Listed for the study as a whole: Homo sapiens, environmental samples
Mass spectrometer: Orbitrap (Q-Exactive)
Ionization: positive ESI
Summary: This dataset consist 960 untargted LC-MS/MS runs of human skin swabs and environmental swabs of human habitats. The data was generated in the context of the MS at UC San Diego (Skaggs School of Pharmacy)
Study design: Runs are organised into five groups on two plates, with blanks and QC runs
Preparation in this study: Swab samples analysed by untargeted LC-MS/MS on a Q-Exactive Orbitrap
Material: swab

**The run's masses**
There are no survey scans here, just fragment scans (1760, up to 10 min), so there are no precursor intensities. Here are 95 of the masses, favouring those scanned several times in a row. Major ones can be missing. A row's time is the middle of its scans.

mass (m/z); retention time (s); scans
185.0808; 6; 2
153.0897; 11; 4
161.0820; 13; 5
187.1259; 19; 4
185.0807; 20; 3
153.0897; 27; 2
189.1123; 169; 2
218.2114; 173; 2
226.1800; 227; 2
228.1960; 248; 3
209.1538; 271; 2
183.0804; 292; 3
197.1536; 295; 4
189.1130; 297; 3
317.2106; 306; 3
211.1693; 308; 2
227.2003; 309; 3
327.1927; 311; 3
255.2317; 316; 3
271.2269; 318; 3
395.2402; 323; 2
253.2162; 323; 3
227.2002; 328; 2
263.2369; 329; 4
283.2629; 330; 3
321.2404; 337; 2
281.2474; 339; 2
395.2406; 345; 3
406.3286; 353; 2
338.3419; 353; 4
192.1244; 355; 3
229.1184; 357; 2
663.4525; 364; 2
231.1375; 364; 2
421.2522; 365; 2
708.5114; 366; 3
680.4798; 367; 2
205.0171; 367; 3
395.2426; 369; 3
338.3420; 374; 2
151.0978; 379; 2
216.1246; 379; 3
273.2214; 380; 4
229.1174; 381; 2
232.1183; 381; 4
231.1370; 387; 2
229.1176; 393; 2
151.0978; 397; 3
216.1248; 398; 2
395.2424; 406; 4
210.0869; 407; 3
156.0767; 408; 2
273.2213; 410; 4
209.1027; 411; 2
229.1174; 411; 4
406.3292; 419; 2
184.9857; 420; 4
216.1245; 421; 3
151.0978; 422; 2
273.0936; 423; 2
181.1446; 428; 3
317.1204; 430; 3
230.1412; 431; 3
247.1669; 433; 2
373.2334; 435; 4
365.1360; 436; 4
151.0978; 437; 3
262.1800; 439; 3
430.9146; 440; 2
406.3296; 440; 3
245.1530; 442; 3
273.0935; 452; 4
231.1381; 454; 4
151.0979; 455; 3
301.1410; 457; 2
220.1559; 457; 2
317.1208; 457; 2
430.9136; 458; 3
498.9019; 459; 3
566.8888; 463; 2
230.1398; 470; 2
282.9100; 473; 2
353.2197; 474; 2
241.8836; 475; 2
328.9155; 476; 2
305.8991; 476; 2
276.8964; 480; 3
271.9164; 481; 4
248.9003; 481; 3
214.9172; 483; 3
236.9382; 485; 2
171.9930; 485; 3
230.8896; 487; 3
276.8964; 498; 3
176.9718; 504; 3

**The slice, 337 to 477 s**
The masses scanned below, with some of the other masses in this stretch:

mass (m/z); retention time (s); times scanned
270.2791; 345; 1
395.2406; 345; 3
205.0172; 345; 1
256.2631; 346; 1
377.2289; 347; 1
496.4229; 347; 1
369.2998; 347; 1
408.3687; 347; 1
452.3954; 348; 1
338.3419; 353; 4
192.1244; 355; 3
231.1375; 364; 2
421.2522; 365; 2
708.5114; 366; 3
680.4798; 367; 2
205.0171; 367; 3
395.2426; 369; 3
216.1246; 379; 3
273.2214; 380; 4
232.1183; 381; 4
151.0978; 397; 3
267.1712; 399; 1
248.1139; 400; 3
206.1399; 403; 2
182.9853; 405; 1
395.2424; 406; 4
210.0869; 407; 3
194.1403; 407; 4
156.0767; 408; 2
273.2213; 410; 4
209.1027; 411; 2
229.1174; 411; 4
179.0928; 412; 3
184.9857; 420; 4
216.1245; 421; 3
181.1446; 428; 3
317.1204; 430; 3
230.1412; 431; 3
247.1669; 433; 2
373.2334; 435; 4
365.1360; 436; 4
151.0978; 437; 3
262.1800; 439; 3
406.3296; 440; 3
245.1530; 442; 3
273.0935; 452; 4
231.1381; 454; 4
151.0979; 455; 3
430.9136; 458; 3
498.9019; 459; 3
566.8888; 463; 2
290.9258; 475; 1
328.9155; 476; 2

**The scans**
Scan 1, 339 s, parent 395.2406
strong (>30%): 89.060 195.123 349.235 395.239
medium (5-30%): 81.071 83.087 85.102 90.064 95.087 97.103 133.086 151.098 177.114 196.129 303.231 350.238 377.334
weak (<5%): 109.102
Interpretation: Tentative composition C20H36NaO6+. This scan alone may not settle the call. (p = 0.71).
Peak formulas, by exact mass: 81.071: C6H9+ | 85.102: C6H13+ | 89.060: C4H9O2+ | 109.102: C8H13+ | 133.086: C6H13O3+ | 195.123: C8H19O5+ | 303.231: C18H32NaO2+ (loss of C2H4O4) | 349.235: C19H34NaO4+ (loss of CH2O2) | 395.239: precursor

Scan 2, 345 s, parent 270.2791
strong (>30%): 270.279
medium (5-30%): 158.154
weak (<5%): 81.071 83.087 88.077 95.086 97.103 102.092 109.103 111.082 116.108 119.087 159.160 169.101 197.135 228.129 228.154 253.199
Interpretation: Likely formula C17H35NO ([M+H]+, ion C17H36NO+). (p = 0.87).
Chance of each structure for C17H35NO [M+H]+: N-octylnonanamide, CCCCCCCCNC(=O)CCCCCCCC: 27% | 7-methyl-N-octyloctanamide, CCCCCCCCNC(=O)CCCCCC(C)C: 4% | not listed: 69%
Peak formulas, by exact mass: 95.086: C7H11+ | 102.092: C5H12NO+ (loss of C12H24) | 111.082: C7H11O+ | 158.154: C9H20NO+ (loss of C8H16) | 270.279: precursor

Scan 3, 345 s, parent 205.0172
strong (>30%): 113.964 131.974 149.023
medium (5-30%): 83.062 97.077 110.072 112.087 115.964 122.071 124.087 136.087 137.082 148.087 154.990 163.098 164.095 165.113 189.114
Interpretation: Likely iron adduct ion: FeC7H9N4+. (p = 0.77)

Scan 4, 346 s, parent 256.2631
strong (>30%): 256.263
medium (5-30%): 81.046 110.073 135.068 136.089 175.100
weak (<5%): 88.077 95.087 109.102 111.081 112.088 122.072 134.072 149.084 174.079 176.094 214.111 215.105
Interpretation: The ion is C16H34NO+. This scan alone may not settle the call.

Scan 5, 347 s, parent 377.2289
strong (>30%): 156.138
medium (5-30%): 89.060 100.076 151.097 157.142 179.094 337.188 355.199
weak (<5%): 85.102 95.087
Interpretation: Tentative composition C20H34NaO5+. This ion alone may not settle the call. Much of the strong signal is not assigned to this ion.

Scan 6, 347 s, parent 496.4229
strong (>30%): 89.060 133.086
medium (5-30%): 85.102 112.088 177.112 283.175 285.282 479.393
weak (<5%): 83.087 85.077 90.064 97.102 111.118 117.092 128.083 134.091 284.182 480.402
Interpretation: Tentatively 3,6,9,12,15,18-Hexaoxadotriacontan-1-ol, CCCCCCCCCCCCCCOCCOCCOCCOCCOCCOCCO or a related isomer (C26H54O7, [M+NH4]+). (p = 0.58). Likely class: Organooxygen compounds.
Peak formulas, by exact mass: 85.102: C6H13+ | 283.175: C12H27O7+ | 479.393: C26H55O7+ (loss of NH3)

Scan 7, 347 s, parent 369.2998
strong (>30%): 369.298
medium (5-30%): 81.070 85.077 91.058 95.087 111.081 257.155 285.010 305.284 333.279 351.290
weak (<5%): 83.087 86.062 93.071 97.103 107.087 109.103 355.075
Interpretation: Losses from the precursor: H2O to 351.290, 2 H2O to 333.279, CH2O2 + H2O to 305.284. Small ions: 111.081 C7H11O+, 107.087 C8H11+, 93.071 C7H9+, 81.070 C6H9+. No confident formula. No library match.

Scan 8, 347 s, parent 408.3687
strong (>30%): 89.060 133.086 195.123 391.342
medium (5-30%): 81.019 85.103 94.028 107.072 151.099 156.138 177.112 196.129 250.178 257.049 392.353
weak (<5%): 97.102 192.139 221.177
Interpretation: Tentatively 2-[2-[2-(2-tetradecoxyethoxy)ethoxy]ethoxy]ethanol, CCCCCCCCCCCCCCOCCOCCOCCOCCO or a related isomer (C22H46O5, [M+NH4]+). (p = 0.67). Likely class: Organooxygen compounds.
Peak formulas, by exact mass: 156.138: C9H18NO+ | 195.123: C8H19O5+ | 391.342: C22H47O5+ (loss of NH3)

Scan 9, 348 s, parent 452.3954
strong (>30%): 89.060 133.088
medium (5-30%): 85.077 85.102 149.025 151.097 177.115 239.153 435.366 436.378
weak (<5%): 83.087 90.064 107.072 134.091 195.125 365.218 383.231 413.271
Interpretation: The ion is C24H54NO6+. This scan alone may not settle the call.

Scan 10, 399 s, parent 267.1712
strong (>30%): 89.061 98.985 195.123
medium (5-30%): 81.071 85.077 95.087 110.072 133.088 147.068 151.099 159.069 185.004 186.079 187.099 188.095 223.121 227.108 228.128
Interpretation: Likely formula C12H27O4P ([M+H]+, ion C12H28O4P+). Much of the strong signal is not assigned to this ion.

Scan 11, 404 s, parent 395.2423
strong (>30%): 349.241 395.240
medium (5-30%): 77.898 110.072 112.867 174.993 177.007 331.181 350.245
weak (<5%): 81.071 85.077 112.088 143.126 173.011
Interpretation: Tentative composition C20H36NaO6+. This scan alone may not settle the call.

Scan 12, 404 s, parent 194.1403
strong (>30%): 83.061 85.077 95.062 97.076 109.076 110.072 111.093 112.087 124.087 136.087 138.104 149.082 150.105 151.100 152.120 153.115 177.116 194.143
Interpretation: Losses from the precursor: C2H7N to 149.082. Small ions: 136.087 C7H10N3+, 124.087 C6H10N3+, 112.087 C5H10N3+, 110.072 C5H8N3+, 109.076 C6H9N2+, 97.076 C5H9N2+, 85.077 C4H9N2+, 83.061 C4H7N2+. No confident formula. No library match.

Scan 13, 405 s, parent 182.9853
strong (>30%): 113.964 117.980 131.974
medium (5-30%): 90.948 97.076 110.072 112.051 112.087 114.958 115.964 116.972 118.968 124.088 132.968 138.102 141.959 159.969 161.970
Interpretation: Likely inorganic or metal-containing ion. (p = 0.80)

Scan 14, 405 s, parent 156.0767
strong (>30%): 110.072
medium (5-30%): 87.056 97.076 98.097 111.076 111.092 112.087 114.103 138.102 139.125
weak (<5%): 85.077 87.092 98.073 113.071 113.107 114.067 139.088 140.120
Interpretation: [M+H]+ of C6H9N3O2; best candidate, uncertain: histidine, NC(Cc1c[nH]cn1)C(=O)O. (p = 0.54).
Chance of each structure for C6H9N3O2 [M+H]+: histidine, NC(Cc1c[nH]cn1)C(=O)O: 54% | not listed: 46%
Peak formulas, by exact mass: 85.077: C4H9N2+ (loss of C2HNO2) | 87.056: C3H7N2O+ (loss of C3H3NO) | 97.076: C5H9N2+ (loss of CHNO2) | 110.072: C5H8N3+ (loss of CH2O2) | 112.087: C5H10N3+ (loss of CO2) | 114.067: C4H8N3O+ (loss of C2H2O)

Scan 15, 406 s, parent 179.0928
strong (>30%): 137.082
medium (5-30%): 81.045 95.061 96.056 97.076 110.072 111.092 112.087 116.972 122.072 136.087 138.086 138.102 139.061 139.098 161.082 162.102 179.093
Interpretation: Likely formula C8H10N4O ([M+H]+, ion C8H11N4O+). (p = 0.84).
Peak formulas, by exact mass: 81.045: C4H5N2+ (loss of C4H6N2O) | 95.061: C5H7N2+ (loss of C3H4N2O) | 96.056: C4H6N3+ (loss of C4H5NO) | 97.076: C5H9N2+ (loss of C3H2N2O) | 110.072: C5H8N3+ (loss of C3H3NO) | 111.092: C6H11N2+ (loss of C2N2O) | 112.087: C5H10N3+ (loss of C3HNO) | 122.072: C6H8N3+ (loss of C2H3NO) | 136.087: C7H10N3+ (loss of HNCO) | 137.082: C6H9N4+ (loss of C2H2O) | 139.061: C5H7N4O+ (loss of C3H4) | 161.082: C8H9N4+ (loss of H2O) | 179.093: precursor

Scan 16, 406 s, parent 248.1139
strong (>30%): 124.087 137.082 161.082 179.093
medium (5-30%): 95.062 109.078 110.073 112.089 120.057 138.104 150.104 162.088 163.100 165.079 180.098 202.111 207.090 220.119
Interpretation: Tentative composition C11H14N5O2+. (p = 0.61).
Peak formulas, by exact mass: 120.057: C6H6N3+ (loss of C5H8N2O2) | 124.087: C6H10N3+ (loss of C5H4N2O2) | 137.082: C6H9N4+ (loss of C5H5NO2) | 161.082: C8H9N4+ (loss of C3H5NO2) | 165.079: C9H11NO2+• | 179.093: C8H11N4O+ (loss of C3H3NO) | 220.119: C10H14N5O+ (loss of CO)

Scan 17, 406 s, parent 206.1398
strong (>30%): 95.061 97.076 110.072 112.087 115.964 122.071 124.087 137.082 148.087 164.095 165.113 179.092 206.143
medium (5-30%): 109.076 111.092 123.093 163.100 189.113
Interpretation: Losses from the precursor: NH3 to 189.113. Small ions: 148.087 C8H10N3+, 124.087 C6H10N3+, 122.071 C6H8N3+, 112.087 C5H10N3+, 111.092 C6H11N2+, 110.072 C5H8N3+, 109.076 C6H9N2+, 97.076 C5H9N2+, 95.061 C5H7N2+. No confident formula. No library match.

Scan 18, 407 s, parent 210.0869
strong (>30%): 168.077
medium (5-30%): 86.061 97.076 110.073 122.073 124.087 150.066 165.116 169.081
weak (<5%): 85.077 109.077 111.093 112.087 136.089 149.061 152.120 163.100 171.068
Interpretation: Tentative composition C9H12N3O3+. (p = 0.85).
Peak formulas, by exact mass: 86.061: C4H8NO+ (loss of C5H4N2O2) | 97.076: C5H9N2+ (loss of C4H3NO3) | 112.087: C5H10N3+ (loss of C4H2O3) | 124.087: C6H10N3+ (loss of C3H2O3) | 150.066: C7H8N3O+ (loss of C2H4O2) | 168.077: C7H10N3O2+ (loss of C2H2O)

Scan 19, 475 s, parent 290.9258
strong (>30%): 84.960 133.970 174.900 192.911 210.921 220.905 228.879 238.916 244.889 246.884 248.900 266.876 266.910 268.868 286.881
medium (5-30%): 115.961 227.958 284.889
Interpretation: Likely inorganic or metal-containing ion. (p = 0.80)

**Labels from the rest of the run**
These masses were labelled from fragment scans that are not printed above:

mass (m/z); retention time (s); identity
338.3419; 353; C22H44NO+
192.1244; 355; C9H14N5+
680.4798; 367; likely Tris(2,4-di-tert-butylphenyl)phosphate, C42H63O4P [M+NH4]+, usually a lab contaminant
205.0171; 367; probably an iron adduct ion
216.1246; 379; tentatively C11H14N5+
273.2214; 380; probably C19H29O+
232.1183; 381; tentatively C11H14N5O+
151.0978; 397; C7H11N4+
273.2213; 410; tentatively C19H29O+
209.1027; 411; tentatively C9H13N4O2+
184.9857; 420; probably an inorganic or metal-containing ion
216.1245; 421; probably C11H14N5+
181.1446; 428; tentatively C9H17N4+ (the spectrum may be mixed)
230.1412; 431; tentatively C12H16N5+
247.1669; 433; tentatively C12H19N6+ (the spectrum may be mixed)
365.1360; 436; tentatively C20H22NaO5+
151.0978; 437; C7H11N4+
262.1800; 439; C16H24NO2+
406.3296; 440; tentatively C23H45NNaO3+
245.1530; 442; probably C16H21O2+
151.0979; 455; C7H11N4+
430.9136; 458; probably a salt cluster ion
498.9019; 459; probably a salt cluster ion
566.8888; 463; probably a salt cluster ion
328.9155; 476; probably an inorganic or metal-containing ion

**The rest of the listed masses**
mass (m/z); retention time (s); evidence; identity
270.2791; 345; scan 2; probably C17H35NO [M+H]+
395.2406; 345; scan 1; tentatively C20H36NaO6+
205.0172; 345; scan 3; probably an iron adduct ion
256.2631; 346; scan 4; probably C16H34NO+
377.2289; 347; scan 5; tentatively C20H34NaO5+ (the spectrum may be mixed)
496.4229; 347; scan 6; tentatively 3,6,9,12,15,18-Hexaoxadotriacontan-1-ol or an isomer, C26H54O7 [M+NH4]+, usually a lab contaminant
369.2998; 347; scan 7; unknown
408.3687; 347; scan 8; tentatively 2-[2-[2-(2-tetradecoxyethoxy)ethoxy]ethoxy]ethanol or an isomer, C22H46O5 [M+NH4]+, usually a lab contaminant
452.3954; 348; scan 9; probably C24H54NO6+
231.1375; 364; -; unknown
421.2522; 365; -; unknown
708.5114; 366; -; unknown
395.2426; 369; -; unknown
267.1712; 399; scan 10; probably C12H27O4P [M+H]+ (the spectrum may be mixed)
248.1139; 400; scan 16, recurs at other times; tentatively C11H14N5O2+ (perhaps background, or a peak's tail)
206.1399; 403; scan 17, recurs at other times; unknown (perhaps background, or a peak's tail)
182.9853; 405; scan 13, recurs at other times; probably an inorganic or metal-containing ion (perhaps background, or a peak's tail)
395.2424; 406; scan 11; tentatively C20H36NaO6+
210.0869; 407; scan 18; tentatively C9H12N3O3+
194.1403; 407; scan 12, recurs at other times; unknown (perhaps background, or a peak's tail)
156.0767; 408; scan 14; tentatively histidine, C6H9N3O2 [M+H]+
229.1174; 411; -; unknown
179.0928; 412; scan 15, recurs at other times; probably C8H10N4O [M+H]+ (perhaps background, or a peak's tail)
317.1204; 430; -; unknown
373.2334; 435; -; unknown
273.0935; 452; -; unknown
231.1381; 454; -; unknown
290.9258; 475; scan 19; probably an inorganic or metal-containing ion